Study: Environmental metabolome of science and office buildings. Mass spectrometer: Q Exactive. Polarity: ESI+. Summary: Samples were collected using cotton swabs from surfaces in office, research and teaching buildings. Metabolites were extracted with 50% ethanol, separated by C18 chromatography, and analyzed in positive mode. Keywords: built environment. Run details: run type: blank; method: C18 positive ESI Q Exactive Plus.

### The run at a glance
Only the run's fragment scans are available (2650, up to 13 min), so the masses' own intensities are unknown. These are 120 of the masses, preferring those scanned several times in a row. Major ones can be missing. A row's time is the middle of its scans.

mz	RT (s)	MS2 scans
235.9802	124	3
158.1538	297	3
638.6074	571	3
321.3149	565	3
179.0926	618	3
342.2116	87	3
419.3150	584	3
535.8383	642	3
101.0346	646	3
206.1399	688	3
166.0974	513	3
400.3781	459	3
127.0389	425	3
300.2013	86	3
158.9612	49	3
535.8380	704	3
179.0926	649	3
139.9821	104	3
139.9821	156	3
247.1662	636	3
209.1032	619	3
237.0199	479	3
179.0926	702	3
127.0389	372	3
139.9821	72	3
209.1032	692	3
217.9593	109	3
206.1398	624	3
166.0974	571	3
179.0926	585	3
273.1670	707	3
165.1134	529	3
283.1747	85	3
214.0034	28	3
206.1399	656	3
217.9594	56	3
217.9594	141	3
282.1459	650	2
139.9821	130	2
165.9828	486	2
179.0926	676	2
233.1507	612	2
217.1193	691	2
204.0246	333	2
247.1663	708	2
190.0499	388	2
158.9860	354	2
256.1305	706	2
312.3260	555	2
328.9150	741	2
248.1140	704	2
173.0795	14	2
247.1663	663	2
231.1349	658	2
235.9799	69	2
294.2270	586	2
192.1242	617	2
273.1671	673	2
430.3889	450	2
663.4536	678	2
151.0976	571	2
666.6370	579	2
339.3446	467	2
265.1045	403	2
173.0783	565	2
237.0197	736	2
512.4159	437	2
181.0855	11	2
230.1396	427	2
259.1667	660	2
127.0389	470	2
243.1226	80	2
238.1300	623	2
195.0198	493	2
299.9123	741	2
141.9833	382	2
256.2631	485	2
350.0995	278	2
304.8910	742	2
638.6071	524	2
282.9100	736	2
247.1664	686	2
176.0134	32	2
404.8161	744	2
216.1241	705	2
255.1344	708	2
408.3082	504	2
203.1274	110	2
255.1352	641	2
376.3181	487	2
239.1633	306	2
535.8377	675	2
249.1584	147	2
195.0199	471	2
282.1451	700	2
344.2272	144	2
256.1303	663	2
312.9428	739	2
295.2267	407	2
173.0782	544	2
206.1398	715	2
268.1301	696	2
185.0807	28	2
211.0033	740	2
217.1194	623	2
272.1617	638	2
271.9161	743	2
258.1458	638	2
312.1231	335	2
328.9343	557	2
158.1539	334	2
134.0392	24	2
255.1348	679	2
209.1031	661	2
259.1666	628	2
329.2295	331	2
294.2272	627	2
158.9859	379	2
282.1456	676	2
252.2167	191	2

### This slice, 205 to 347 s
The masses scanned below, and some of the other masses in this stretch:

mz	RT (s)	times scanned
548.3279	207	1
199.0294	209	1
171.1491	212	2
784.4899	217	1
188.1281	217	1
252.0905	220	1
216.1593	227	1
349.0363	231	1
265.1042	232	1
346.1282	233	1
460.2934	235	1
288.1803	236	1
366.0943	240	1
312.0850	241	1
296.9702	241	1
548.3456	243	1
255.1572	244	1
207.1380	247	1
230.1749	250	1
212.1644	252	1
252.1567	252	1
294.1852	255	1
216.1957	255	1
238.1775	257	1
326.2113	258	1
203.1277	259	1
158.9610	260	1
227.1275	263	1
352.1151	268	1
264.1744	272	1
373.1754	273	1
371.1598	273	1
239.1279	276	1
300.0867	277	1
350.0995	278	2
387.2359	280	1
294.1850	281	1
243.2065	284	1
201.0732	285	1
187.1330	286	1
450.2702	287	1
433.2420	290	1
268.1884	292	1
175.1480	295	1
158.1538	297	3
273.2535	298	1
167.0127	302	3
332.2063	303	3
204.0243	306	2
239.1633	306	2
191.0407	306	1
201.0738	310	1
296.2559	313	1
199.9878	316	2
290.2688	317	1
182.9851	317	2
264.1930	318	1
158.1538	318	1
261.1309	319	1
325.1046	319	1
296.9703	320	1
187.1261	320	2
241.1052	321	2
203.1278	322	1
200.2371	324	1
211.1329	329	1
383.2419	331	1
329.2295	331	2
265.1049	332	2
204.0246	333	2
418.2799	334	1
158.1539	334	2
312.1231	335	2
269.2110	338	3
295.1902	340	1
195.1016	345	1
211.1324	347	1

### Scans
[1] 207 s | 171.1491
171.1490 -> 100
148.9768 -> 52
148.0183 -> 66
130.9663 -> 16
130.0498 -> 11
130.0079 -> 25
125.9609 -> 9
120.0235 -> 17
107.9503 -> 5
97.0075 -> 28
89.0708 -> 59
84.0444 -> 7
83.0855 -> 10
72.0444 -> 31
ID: Composition C9H19N2O+; not identified further. This scan alone may not settle the call.

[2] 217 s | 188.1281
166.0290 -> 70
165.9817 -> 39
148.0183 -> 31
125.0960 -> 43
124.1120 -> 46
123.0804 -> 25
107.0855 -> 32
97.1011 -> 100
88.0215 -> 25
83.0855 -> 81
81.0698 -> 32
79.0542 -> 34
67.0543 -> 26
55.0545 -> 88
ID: Composition C9H18NO3+; not identified further.
Annotated peaks: 55.0545: C4H7+; 67.0543: C5H7+; 79.0542: C6H7+; 81.0698: C6H9+; 83.0855: C6H11+; 97.1011: C7H13+ (C2H5NO3 lost); 107.0855: C8H11+; 123.0804: C8H11O+; 124.1120: C8H14N+ (CH2O2 + H2O lost); 125.0960: C8H13O+ (CH5NO2 lost)

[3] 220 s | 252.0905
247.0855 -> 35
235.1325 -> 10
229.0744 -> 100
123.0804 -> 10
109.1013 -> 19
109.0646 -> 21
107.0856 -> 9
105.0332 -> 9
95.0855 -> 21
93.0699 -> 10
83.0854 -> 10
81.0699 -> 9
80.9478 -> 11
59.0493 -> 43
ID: By mass alone: 123.0804 C8H11O+, 109.1013 C8H13+, 109.0646 C7H9O+, 107.0856 C8H11+, 95.0855 C7H11+, 93.0699 C7H9+, 83.0854 C6H11+, 81.0699 C6H9+, 59.0493 C3H7O+.

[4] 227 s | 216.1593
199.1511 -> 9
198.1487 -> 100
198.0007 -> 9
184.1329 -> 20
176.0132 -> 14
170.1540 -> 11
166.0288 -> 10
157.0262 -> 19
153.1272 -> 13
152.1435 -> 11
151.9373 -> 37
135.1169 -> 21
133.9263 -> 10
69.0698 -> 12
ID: Ion C11H22NO3+, likely [M+H]+ of C11H21NO3; structure open.
Annotated peaks: 69.0698: C5H9+; 135.1169: C10H15+; 152.1435: C10H18N+ (CH2O2 + H2O lost); 153.1272: C10H17O+ (CH5NO2 lost); 170.1540: C10H20NO+ (CH2O2 lost); 184.1329: C10H18NO2+ (CH4O lost); 198.1487: C11H20NO2+ (H2O lost)
Chance of each structure for C11H21NO3 [M+H]+: 11-amino-11-oxoundecanoic acid, NC(=O)CCCCCCCCCC(=O)O (in silico) (0.12); not listed (0.88)

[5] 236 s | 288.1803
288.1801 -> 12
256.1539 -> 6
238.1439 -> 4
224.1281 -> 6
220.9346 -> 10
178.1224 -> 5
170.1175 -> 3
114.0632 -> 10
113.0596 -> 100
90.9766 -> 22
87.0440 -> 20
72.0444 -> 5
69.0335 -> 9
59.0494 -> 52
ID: Composition C14H26NO5+; not identified further.
Annotated peaks: 59.0494: C3H7O+; 69.0335: C4H5O+; 72.0444: C3H6NO+; 87.0440: C4H7O2+; 113.0596: C6H9O2+; 178.1224: C11H16NO+; 224.1281: C12H18NO3+; 256.1539: C13H22NO4+ (CH4O lost); 288.1801: precursor

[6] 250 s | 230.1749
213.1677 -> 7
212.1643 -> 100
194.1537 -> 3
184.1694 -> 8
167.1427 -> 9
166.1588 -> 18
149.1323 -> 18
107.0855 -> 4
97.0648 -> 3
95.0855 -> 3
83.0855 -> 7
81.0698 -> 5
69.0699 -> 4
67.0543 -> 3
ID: Ion C12H24NO3+, likely [M+H]+ of C12H23NO3; structure open. Likely class: Fatty Acyls.
Annotated peaks: 81.0698: C6H9+; 83.0855: C6H11+; 149.1323: C11H17+; 166.1588: C11H20N+ (CH2O2 + H2O lost); 167.1427: C11H19O+ (CH5NO2 lost); 184.1694: C11H22NO+ (CH2O2 lost); 212.1643: C12H22NO2+ (H2O lost)
Chance of each structure for C12H23NO3 [M+H]+: 12-amino-12-oxododecanoic acid, NC(=O)CCCCCCCCCCC(=O)O (in silico) (0.21); not listed (0.79)

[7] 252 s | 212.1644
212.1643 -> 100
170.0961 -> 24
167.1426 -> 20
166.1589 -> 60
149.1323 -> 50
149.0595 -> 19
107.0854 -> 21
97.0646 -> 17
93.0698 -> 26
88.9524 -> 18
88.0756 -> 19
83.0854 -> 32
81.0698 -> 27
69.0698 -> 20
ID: Elutes with scan 6, and together they fit one molecule, C12H23NO3, as [M+H]+ there and [M+H-H2O]+ here. So this ion is probably C12H22NO2+.
Annotated peaks: 69.0698: C5H9+; 81.0698: C6H9+; 83.0854: C6H11+; 88.0756: C4H10NO+; 93.0698: C7H9+; 97.0646: C6H9O+; 107.0854: C8H11+; 149.1323: C11H17+ (CH5NO2 lost); 166.1589: C11H20N+ (CH2O2 lost); 167.1426: C11H19O+ (CH3NO lost); 212.1643: precursor

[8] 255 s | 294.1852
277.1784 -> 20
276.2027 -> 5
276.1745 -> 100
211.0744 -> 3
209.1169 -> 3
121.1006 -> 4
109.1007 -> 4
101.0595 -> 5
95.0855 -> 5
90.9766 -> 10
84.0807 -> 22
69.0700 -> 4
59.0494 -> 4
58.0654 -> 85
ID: Ion C20H24NO+, likely [M+H]+ of C20H23NO; structure open. Likely class: Dibenzocycloheptenes.
Annotated peaks: 58.0654: C3H8N+; 59.0494: C3H7O+; 69.0700: C5H9+; 84.0807: C5H10N+; 95.0855: C7H11+; 276.1745: C20H22N+ (H2O lost)
Chance of each structure for C20H23NO [M+H]+: E-10-Hydroxyamitriptyline, CN(C)CCC=C1c2ccccc2CC(O)c2ccccc21 (0.34); CN(C)CCCC1(O)C=c2ccccc2=Cc2ccccc21 (0.10); CN(C)CCCC1(O)c2ccccc2C=Cc2ccccc21 (0.10); not listed (0.46)

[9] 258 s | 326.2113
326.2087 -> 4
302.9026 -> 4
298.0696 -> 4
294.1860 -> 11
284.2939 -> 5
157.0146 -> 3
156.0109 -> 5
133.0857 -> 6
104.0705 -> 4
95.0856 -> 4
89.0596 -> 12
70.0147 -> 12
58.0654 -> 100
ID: Tentative composition C21H28NO2+.
Annotated peaks: 58.0654: C3H8N+; 95.0856: C7H11+; 294.1860: C20H24NO+ (CH4O lost); 326.2087: precursor

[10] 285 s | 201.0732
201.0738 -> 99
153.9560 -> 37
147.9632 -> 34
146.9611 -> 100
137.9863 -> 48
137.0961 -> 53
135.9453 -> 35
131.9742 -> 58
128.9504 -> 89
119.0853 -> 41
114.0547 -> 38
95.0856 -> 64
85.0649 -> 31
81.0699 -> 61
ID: By mass alone: 85.0649 C5H9O+.

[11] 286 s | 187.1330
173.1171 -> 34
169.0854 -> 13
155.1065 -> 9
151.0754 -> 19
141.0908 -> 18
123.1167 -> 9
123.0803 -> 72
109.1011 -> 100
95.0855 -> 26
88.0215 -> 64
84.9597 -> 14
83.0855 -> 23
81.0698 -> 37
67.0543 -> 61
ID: Neutral losses: C2H6O to 141.0908. By mass alone: 173.1171 C9H17O3+, 155.1065 C9H15O2+, 141.0908 C8H13O2+, 123.1167 C9H15+, 109.1011 C8H13+, 95.0855 C7H11+, 83.0855 C6H11+, 81.0698 C6H9+, 67.0543 C5H7+.

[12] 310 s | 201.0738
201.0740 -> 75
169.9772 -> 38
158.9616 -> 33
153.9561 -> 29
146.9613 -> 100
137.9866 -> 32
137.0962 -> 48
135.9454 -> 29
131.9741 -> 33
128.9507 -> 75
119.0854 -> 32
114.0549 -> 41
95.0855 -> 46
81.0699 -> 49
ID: By mass alone: 95.0855 C7H11+, 81.0699 C6H9+.

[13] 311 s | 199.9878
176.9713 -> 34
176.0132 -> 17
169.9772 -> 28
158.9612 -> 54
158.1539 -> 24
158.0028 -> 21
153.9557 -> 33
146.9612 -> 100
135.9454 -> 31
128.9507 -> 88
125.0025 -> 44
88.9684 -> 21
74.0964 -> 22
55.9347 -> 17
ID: Likely iron adduct ion: FeC5H8N2O3+.

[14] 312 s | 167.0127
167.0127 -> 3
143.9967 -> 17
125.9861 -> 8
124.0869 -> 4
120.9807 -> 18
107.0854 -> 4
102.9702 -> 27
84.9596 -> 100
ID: Reads as inorganic or metal-containing ion.

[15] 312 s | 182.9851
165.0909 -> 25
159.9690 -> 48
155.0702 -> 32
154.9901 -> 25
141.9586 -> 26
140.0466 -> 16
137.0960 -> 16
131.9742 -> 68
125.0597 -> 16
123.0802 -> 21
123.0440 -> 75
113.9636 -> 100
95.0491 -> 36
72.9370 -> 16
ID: Likely iron adduct ion: FeC5H7N2O2+.

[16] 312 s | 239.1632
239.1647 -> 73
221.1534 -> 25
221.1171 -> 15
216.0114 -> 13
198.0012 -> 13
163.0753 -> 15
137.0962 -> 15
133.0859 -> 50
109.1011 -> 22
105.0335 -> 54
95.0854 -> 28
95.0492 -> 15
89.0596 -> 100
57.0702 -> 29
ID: Ion C14H23O3+, likely [M+H]+ of C14H22O3; structure open.
Annotated peaks: 57.0702: C4H9+; 95.0492: C6H7O+; 95.0854: C7H11+; 105.0335: C7H5O+; 109.1011: C8H13+; 137.0962: C9H13O+; 221.1534: C14H21O2+ (H2O lost); 239.1647: precursor

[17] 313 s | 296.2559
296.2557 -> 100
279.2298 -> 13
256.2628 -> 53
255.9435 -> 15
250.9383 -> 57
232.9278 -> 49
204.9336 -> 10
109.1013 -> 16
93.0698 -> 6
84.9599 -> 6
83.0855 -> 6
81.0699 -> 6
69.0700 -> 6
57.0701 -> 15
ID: Composition C16H35NNaO2+; not identified further. Another ion of the same compound would help confirm this.

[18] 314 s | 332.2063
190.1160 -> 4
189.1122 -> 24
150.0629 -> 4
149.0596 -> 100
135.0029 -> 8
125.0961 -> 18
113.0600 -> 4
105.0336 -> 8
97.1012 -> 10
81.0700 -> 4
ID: Tentative composition C16H30NO6+. This spectrum alone may not be enough to confirm it.
Annotated peaks: 97.1012: C7H13+; 105.0336: C7H5O+; 125.0961: C8H13O+; 149.0596: C9H9O2+; 189.1122: C9H17O4+

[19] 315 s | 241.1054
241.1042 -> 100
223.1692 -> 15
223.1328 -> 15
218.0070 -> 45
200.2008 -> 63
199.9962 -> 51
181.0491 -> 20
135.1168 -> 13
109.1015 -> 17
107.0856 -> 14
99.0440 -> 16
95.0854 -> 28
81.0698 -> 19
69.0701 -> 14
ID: Tentative composition C10H18NaO5+.

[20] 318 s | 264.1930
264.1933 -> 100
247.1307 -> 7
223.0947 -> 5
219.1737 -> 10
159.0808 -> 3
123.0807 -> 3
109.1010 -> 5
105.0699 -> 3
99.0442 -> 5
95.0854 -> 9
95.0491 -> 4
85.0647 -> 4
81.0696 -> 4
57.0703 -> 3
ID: Composition C14H27NNaO2+; not identified further. Another ion of the same compound would help confirm this.
Annotated peaks: 57.0703: C4H9+; 81.0696: C6H9+; 85.0647: C5H9O+; 95.0491: C6H7O+; 95.0854: C7H11+; 99.0442: C5H7O2+; 105.0699: C8H9+; 109.1010: C8H13+; 123.0807: C8H11O+; 264.1933: precursor

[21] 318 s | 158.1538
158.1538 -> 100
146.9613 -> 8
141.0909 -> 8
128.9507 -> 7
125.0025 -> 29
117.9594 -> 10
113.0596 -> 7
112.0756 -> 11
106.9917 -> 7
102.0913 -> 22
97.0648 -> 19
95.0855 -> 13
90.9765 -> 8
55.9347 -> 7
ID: Tentative composition C9H20NO+.

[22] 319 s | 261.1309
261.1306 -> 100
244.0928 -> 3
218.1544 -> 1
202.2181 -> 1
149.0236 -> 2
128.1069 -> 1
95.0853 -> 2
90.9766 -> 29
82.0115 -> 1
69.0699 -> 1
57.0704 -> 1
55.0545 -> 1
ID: Tentative composition C10H22NaO6+. Another ion of the same compound would help confirm this.

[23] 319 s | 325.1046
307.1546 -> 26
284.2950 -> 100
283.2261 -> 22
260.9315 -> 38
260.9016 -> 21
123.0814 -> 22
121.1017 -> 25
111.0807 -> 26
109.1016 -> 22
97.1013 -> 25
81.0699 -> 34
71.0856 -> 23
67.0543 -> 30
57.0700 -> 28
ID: Tentative composition C14H22KO6+. Another ion of the same compound would help confirm this.
Annotated peaks: 57.0700: C4H9+; 67.0543: C5H7+; 71.0856: C5H11+; 81.0699: C6H9+; 97.1013: C7H13+; 109.1016: C8H13+; 111.0807: C7H11O+; 121.1017: C9H13+

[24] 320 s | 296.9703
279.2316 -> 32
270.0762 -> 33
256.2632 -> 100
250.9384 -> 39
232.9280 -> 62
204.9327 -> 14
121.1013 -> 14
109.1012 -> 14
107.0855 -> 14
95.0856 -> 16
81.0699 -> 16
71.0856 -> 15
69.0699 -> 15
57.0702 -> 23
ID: Reads as inorganic or metal-containing ion. This scan alone may not settle the call.

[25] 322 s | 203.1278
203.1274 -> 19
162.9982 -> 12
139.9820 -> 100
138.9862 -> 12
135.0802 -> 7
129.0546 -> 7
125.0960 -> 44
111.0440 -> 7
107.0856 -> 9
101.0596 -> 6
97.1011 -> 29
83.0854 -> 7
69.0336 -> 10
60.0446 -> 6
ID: Ion C10H19O4+, likely [M+H]+ of C10H18O4; structure open. Some main peaks are unassigned, so the spectrum may be mixed.

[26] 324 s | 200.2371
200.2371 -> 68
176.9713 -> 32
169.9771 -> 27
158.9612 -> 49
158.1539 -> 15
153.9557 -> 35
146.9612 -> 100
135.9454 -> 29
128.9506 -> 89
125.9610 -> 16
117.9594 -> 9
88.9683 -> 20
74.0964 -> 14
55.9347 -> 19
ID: Tentative composition C13H30N+. This scan alone may not settle the call. Some main peaks are unassigned, so the spectrum may be mixed.

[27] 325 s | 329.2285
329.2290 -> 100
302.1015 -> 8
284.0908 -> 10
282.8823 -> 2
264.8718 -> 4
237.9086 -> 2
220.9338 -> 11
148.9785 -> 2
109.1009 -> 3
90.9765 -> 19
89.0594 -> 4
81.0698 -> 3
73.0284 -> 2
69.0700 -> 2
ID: By mass alone: 109.1009 C8H13+, 89.0594 C4H9O2+, 81.0698 C6H9+, 73.0284 C3H5O2+, 69.0700 C5H9+. Possible markers: 89.0594 (polyethylene glycol unit).

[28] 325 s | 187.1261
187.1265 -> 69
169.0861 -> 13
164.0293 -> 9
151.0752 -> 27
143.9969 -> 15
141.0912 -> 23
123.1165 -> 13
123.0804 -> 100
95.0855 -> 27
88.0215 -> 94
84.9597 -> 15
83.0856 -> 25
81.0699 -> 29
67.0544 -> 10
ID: Tentative composition C9H19N2S+.

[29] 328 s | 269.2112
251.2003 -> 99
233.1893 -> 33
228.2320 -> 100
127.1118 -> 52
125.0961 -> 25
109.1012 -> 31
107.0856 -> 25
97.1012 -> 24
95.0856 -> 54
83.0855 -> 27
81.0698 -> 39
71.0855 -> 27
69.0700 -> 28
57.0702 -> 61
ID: Tentative composition C16H29O3+.
Annotated peaks: 57.0702: C4H9+; 69.0700: C5H9+; 71.0855: C5H11+; 81.0698: C6H9+; 83.0855: C6H11+; 95.0856: C7H11+; 97.1012: C7H13+; 107.0856: C8H11+; 109.1012: C8H13+; 125.0961: C8H13O+; 127.1118: C8H15O+; 233.1893: C16H25O+ (2 H2O lost); 251.2003: C16H27O2+ (H2O lost)

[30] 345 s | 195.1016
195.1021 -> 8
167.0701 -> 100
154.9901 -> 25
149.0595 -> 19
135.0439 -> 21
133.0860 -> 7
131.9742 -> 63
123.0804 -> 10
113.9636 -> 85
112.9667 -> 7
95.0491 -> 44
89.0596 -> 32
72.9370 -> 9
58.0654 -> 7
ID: Ion C11H15O3+, likely [M+H]+ of C11H14O3; structure open. Likely class: Benzene and substituted derivatives.
Annotated peaks: 95.0491: C6H7O+; 123.0804: C8H11O+ (C3H4O2 lost); 135.0439: C8H7O2+ (C3H8O lost); 149.0595: C9H9O2+ (C2H6O lost); 167.0701: C9H11O3+ (C2H4 lost); 195.1021: precursor
Chance of each structure for C11H14O3 [M+H]+: Ethyl 4-ethoxybenzoate, CCOC(=O)c1ccc(OCC)cc1 (0.44); not listed (0.56)

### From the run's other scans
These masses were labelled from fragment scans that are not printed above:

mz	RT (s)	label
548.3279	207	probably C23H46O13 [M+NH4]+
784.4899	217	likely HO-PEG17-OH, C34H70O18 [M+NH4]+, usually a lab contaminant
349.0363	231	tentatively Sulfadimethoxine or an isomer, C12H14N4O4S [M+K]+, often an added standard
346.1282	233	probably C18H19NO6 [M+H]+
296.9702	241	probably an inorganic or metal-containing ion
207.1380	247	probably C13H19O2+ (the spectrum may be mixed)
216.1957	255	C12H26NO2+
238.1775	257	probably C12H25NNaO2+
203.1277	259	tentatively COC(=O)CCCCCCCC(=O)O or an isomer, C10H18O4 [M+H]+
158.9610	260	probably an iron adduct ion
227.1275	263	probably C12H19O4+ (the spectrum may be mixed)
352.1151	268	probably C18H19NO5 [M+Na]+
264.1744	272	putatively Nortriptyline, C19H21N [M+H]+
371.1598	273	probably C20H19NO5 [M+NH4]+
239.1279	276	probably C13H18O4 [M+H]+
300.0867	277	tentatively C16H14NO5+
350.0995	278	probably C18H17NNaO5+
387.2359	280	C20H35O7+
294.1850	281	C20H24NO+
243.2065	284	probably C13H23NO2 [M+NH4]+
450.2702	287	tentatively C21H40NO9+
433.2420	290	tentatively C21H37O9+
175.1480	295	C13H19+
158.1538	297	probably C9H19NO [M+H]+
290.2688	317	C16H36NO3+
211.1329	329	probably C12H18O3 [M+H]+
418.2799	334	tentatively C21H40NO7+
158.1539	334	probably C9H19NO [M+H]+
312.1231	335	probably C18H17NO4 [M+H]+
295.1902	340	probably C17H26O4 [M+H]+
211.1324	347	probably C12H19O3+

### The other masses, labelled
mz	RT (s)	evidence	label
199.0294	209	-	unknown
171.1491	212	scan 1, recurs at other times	probably C9H19N2O+ (perhaps background, or a peak's tail)
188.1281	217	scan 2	C9H18NO3+
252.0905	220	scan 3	unknown
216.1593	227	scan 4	probably C11H21NO3 [M+H]+
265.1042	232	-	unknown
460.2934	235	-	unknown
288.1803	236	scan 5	C14H26NO5+
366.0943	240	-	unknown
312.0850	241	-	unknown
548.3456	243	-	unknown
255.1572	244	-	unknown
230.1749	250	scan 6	probably C12H23NO3 [M+H]+
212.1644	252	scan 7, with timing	probably [M+H-H2O]+ of the molecule that gives 230.1749 (C12H23NO3)
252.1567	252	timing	probably [M+Na]+ of the molecule that gives 230.1749 (C12H23NO3)
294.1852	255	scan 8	probably C20H23NO [M+H]+
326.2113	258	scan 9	tentatively C21H28NO2+
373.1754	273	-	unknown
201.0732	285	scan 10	unknown
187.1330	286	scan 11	unknown
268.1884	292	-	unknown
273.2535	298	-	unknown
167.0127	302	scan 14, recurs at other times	probably an inorganic or metal-containing ion (perhaps background, or a peak's tail)
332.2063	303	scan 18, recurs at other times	tentatively C16H30NO6+ (perhaps background, or a peak's tail)
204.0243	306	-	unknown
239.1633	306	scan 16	probably C14H22O3 [M+H]+
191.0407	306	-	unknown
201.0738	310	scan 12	unknown
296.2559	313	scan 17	probably C16H35NNaO2+
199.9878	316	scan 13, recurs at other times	probably an iron adduct ion (perhaps background, or a peak's tail)
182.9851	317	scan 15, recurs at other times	probably an iron adduct ion (perhaps background, or a peak's tail)
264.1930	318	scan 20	probably C14H27NNaO2+
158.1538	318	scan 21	tentatively C9H20NO+
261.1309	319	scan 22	tentatively C10H22NaO6+
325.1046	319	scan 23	tentatively C14H22KO6+
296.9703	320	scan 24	probably an inorganic or metal-containing ion
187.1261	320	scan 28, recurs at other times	tentatively C9H19N2S+ (perhaps background, or a peak's tail)
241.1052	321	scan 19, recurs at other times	tentatively C10H18NaO5+ (perhaps background, or a peak's tail)
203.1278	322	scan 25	probably C10H18O4 [M+H]+ (the spectrum may be mixed)
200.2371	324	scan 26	tentatively C13H30N+ (the spectrum may be mixed)
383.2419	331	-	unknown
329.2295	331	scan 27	unknown
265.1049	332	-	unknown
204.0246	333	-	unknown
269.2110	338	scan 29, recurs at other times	tentatively C16H29O3+ (perhaps background, or a peak's tail)
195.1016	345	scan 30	probably C11H14O3 [M+H]+

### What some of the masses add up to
- At 250 s, 3 masses probably come from one molecule, C12H23NO3: 230.1749 [M+H]+, 252.1567 [M+Na]+ and 212.1644 [M+H-H2O]+.